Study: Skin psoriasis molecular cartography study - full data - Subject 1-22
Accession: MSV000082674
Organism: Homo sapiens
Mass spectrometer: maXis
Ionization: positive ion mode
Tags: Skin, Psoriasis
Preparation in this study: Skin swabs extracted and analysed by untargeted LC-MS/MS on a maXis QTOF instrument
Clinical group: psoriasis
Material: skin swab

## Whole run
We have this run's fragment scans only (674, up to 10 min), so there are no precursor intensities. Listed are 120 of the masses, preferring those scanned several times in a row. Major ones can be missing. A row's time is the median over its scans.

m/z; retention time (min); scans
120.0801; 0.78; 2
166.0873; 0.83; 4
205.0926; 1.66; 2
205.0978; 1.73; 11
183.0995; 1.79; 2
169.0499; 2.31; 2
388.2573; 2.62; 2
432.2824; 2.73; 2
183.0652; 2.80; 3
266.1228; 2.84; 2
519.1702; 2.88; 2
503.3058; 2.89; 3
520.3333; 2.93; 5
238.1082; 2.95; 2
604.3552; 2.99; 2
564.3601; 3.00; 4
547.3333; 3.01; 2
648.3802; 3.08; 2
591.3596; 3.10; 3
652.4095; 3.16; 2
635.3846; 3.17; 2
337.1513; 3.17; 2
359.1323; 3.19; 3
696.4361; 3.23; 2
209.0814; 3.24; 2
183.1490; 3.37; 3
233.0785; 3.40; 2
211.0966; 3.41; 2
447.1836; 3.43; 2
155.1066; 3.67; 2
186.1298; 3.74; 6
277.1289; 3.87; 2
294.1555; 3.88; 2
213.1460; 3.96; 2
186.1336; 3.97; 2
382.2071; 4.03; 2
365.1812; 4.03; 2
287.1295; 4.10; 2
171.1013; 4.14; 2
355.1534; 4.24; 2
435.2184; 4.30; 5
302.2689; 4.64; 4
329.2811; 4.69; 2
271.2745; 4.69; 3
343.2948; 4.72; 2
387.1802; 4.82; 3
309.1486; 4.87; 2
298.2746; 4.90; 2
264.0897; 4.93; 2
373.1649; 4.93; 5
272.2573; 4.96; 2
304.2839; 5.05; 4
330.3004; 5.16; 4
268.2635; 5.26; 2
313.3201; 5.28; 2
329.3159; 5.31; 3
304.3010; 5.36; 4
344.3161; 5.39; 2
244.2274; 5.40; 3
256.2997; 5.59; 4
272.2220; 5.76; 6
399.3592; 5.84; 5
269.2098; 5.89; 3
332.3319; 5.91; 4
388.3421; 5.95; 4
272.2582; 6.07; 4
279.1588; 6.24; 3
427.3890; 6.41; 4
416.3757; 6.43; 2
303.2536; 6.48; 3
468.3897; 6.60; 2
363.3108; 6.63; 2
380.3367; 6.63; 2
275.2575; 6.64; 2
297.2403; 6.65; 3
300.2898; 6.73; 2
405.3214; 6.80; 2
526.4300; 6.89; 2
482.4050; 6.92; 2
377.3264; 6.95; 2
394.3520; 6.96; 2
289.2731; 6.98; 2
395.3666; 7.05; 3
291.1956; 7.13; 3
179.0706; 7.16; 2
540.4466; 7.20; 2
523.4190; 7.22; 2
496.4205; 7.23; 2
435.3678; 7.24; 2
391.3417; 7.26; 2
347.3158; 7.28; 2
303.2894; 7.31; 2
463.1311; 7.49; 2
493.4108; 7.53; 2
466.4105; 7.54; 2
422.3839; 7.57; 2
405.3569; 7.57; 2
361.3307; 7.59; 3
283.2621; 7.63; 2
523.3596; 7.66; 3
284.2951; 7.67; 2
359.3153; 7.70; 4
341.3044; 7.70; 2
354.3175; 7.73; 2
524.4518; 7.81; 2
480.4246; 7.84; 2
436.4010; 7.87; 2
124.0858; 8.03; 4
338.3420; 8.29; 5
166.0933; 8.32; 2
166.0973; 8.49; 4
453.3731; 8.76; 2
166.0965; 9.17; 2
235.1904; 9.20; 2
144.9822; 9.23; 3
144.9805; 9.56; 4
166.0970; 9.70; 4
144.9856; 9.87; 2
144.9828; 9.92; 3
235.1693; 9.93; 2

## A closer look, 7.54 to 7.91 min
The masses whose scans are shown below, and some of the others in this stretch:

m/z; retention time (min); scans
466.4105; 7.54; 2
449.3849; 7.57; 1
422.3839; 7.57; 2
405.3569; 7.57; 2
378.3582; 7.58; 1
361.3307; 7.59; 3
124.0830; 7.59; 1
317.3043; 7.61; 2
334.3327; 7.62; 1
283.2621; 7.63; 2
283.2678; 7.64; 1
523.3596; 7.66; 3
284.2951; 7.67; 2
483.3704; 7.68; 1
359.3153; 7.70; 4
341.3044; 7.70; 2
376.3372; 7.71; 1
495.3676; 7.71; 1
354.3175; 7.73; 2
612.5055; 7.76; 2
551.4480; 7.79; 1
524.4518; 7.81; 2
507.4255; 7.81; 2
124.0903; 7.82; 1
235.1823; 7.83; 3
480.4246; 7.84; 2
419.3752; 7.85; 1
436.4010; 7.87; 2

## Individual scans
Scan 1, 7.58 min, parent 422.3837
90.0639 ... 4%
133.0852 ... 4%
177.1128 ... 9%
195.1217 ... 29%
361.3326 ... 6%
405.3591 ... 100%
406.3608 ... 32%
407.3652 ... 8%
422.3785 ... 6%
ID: Precursor loses NH3 to 405.3591. Tentatively 2-[2-[2-(2-pentadecoxyethoxy)ethoxy]ethoxy]ethanol, CCCCCCCCCCCCCCCOCCOCCOCCOCCO or a related isomer (C23H48O5, [M+NH4]+).

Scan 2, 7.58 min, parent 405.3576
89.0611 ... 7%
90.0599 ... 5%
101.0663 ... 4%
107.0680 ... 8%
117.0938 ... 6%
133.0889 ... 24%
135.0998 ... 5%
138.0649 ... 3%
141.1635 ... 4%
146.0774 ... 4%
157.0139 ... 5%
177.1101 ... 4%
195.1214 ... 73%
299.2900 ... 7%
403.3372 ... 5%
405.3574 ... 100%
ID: Elutes with scan 1, and together they fit one molecule, C23H48O5, as [M+NH4]+ there and [M+H]+ here. That would make the ion C23H49O5+.
Chance of each structure for C23H48O5 [M+H]+:
0.25 2-[2-[2-(2-pentadecoxyethoxy)ethoxy]ethoxy]ethanol, CCCCCCCCCCCCCCCOCCOCCOCCOCCO
0.04 2-[2-[2-(4-tridecoxybutoxy)ethoxy]ethoxy]ethanol, CCCCCCCCCCCCCOCCCCOCCOCCOCCO
0.04 1-[2-[2-[2-(2-pentoxyethoxy)ethoxy]ethoxy]ethoxy]decane, CCCCCCCCCCOCCOCCOCCOCCOCCCCC
0.03 1-[2-[2-[2-(2-heptoxyethoxy)ethoxy]ethoxy]ethoxy]octane, CCCCCCCCOCCOCCOCCOCCOCCCCCCC
0.03 2-[2-[2-(2-pentadecan-8-yloxyethoxy)ethoxy]ethoxy]ethanol, CCCCCCCC(CCCCCCC)OCCOCCOCCOCCO
0.61 not listed

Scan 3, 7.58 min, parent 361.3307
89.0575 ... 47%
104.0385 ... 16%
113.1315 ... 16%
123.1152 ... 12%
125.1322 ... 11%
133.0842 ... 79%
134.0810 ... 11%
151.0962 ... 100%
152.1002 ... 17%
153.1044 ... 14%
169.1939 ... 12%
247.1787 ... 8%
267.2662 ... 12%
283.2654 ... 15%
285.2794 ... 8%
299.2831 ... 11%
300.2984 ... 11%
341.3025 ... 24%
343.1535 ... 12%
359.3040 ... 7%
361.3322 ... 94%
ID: Tentatively 2-[2-(2-pentadecoxyethoxy)ethoxy]ethanol, CCCCCCCCCCCCCCCOCCOCCOCCO or a related isomer (C21H44O4, [M+H]+).

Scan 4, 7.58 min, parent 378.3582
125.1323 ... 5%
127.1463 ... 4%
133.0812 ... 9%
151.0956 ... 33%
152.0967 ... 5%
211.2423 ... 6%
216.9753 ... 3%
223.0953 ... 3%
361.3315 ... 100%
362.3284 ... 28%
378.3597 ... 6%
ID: Appears at about the same time as scan 3, and together they fit one molecule, C21H44O4, as [M+H]+ there and [M+NH4]+ here. So this ion is probably C21H48NO4+.

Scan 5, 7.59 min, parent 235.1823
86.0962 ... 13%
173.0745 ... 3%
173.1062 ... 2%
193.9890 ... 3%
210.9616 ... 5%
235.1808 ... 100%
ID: C14H23N2O+; most likely C14H22N2O as [M+H]+. No structure assigned. This scan alone may not settle the call.

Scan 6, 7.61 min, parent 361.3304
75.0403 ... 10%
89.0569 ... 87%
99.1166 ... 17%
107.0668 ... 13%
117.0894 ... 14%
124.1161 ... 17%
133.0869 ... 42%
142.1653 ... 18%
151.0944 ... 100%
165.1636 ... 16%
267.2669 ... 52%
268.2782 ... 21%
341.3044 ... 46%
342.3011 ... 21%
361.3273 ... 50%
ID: Low-mass fragments fit 99.1166 C7H15+. No formula scored well. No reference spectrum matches.

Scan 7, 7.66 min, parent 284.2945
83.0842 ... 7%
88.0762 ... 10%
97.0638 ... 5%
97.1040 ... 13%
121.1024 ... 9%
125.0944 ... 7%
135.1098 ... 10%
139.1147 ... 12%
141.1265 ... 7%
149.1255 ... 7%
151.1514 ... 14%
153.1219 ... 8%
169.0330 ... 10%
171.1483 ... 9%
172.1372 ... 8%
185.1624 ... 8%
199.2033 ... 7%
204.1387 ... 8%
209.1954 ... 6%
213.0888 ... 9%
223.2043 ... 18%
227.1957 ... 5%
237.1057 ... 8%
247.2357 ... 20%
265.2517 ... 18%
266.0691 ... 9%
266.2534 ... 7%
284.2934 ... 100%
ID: C18H38NO+; most likely C18H37NO as [M+H]+. No structure assigned.

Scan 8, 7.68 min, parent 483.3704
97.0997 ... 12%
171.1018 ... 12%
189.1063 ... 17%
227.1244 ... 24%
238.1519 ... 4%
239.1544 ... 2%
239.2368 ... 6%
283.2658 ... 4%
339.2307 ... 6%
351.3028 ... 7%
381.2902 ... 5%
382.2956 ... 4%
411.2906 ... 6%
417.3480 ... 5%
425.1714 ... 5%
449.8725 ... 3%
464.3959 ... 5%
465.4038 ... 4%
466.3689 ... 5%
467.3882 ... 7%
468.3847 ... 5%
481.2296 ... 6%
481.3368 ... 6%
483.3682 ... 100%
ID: Best ion formula, uncertain: C28H51O6+. Possibly formed in the source.

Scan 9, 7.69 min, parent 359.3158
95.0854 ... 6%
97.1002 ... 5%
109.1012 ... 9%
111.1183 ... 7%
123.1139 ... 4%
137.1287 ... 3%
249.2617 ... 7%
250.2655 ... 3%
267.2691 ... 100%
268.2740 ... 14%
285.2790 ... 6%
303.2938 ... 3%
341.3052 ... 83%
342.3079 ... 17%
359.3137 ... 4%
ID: Ion formula C21H43O4+; adduct and structure open.

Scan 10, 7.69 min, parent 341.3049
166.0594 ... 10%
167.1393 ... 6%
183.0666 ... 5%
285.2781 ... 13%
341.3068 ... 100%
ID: Best ion formula, uncertain: C21H41O3+.

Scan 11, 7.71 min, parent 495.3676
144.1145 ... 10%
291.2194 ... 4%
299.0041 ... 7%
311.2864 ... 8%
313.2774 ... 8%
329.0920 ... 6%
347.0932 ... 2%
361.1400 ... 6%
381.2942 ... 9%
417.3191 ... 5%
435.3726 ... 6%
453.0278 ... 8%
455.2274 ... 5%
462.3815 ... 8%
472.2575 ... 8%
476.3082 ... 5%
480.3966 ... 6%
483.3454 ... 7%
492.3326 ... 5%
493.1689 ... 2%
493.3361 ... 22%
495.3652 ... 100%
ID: Precursor loses C6H6 to 417.3191. Ion formula C27H52NaO6+; adduct and structure open. This ion alone may not settle the call.

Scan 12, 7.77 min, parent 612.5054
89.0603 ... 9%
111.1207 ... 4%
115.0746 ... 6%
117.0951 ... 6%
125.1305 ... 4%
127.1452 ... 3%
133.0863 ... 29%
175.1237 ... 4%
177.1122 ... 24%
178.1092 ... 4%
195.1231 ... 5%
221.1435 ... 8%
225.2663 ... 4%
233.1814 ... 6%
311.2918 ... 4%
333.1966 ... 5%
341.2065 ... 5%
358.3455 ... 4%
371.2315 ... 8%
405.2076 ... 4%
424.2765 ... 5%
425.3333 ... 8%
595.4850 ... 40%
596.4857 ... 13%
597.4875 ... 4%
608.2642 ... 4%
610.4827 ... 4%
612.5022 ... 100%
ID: Best ion formula, uncertain: C32H70NO9+.

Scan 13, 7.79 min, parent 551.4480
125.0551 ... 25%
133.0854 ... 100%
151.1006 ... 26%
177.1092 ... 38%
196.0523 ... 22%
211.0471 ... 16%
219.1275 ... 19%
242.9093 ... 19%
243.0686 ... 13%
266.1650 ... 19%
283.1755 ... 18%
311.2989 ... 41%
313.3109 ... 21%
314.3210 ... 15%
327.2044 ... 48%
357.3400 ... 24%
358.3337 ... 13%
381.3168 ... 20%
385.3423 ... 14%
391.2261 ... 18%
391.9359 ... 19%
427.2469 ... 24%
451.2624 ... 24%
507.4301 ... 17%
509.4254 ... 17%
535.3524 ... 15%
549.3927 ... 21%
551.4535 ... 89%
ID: Best ion formula, uncertain: C30H63O8+. This scan alone may not settle the call.

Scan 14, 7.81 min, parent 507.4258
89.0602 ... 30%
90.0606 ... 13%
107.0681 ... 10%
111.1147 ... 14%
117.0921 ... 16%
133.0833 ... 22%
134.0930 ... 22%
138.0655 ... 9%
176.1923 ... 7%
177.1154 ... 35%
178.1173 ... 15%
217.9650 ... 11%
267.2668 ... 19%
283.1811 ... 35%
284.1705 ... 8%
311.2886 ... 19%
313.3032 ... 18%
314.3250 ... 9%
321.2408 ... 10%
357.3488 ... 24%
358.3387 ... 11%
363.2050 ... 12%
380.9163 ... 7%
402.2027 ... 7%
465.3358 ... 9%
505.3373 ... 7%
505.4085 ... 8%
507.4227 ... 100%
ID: Best ion formula, uncertain: C28H59O7+.

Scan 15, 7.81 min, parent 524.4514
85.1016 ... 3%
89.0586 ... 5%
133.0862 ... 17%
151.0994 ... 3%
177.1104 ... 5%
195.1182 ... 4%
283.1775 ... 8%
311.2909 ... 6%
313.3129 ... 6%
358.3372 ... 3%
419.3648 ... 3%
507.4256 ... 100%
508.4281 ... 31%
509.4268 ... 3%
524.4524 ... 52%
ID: Precursor loses NH3 to 507.4256. Tentatively CCCCCCCCCCCCCCCCOCCOCCOCCOCCOCCOCCO or a related isomer (C28H58O7, [M+NH4]+).

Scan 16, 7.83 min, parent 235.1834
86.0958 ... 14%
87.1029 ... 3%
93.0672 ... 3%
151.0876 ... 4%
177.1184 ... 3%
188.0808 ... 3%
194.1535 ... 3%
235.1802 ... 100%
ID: Low-mass fragments fit 86.0958 C5H12N+. Often a marker: 86.0958 (leucine or isoleucine immonium); isomers are possible. Tentative formulas, best first: C11H27N2OS+, score 0.09. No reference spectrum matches.

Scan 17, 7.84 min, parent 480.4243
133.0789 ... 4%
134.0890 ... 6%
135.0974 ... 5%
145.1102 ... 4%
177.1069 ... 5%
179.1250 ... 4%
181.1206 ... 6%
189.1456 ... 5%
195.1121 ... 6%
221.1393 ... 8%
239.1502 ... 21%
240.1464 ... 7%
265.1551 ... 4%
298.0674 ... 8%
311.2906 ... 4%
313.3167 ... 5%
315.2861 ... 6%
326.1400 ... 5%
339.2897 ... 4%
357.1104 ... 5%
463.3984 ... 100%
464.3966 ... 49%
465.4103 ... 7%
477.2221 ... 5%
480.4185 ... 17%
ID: Precursor loses NH3 to 463.3984. Best ion formula, uncertain: C26H58NO6+. This scan alone may not settle the call.

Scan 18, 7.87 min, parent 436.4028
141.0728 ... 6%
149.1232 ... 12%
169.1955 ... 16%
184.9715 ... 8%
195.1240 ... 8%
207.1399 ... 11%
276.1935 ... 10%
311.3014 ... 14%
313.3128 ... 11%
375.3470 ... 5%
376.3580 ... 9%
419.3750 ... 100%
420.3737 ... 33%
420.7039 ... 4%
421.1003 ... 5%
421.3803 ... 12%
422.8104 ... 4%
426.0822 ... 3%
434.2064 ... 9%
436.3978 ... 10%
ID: Precursor loses NH3 to 419.3750. C24H54NO5+; most likely C24H50O5 as [M+NH4]+. No structure assigned. This scan alone may not settle the call.
Chance of each structure for C24H50O5 [M+NH4]+:
0.40 2-[2-[2-(2-hexadecoxyethoxy)ethoxy]ethoxy]ethanol, CCCCCCCCCCCCCCCCOCCOCCOCCOCCO
0.60 not listed

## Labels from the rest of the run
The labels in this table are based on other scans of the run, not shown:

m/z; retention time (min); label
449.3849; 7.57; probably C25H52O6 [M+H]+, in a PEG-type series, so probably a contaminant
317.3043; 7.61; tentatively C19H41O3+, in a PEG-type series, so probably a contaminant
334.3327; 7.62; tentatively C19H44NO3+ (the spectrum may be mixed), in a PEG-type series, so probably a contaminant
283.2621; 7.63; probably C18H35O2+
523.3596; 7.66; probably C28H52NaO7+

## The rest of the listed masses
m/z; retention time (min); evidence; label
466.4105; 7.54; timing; probably [M+NH4]+ of the molecule that gives 449.3849 (C25H52O6), in a PEG-type series, so probably a contaminant
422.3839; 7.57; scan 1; tentatively 2-[2-[2-(2-pentadecoxyethoxy)ethoxy]ethoxy]ethanol or an isomer, C23H48O5 [M+NH4]+, usually a lab contaminant
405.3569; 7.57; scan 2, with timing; probably [M+H]+ of the molecule that gives 422.3839 (C23H48O5), usually a lab contaminant
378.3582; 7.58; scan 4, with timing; probably [M+NH4]+ of the molecule that gives 361.3307 (tentatively 2-[2-(2-pentadecoxyethoxy)ethoxy]ethanol or an isomer), usually a lab contaminant
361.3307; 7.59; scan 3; tentatively 2-[2-(2-pentadecoxyethoxy)ethoxy]ethanol or an isomer, C21H44O4 [M+H]+, usually a lab contaminant
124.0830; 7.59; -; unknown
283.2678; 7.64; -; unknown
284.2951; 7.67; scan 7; probably C18H37NO [M+H]+
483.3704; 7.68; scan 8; tentatively C28H51O6+
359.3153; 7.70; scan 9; C21H43O4+
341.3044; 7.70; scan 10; tentatively C21H41O3+
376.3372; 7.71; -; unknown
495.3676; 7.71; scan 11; probably C27H52NaO6+
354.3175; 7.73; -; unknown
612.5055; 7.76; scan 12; tentatively C32H70NO9+
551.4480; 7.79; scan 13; tentatively C30H63O8+
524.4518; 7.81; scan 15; tentatively CCCCCCCCCCCCCCCCOCCOCCOCCOCCOCCOCCO or an isomer, C28H58O7 [M+NH4]+, usually a lab contaminant
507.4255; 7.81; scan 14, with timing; probably [M+H]+ of the molecule that gives 524.4518 (tentatively CCCCCCCCCCCCCCCCOCCOCCOCCOCCOCCOCCO or an isomer), usually a lab contaminant
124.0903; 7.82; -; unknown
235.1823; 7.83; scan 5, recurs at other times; probably C14H22N2O [M+H]+ (perhaps background, or a peak's tail)
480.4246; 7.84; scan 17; tentatively C26H58NO6+
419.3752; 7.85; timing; probably [M+H]+ of the molecule that gives 436.4010 (C24H50O5)
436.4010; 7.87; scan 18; probably C24H50O5 [M+NH4]+

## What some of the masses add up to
- At 7.57 min, 2 masses probably come from one molecule, C25H52O6, in a PEG-type series, so probably a contaminant: 449.3849 [M+H]+ and 466.4105 [M+NH4]+.
- At 7.57 min, 2 masses probably come from one molecule, tentatively 2-[2-[2-(2-pentadecoxyethoxy)ethoxy]ethoxy]ethanol or an isomer (C23H48O5), usually a lab contaminant: 422.3839 [M+NH4]+ and 405.3569 [M+H]+.
- At 7.59 min, 2 masses probably come from one molecule, tentatively 2-[2-(2-pentadecoxyethoxy)ethoxy]ethanol or an isomer (C21H44O4), usually a lab contaminant: 361.3307 [M+H]+ and 378.3582 [M+NH4]+.
- At 7.81 min, 2 masses probably come from one molecule, tentatively CCCCCCCCCCCCCCCCOCCOCCOCCOCCOCCOCCO or an isomer (C28H58O7), usually a lab contaminant: 524.4518 [M+NH4]+ and 507.4255 [M+H]+.
- At 7.87 min, 2 masses probably come from one molecule, C24H50O5: 436.4010 [M+NH4]+ and 419.3752 [M+H]+.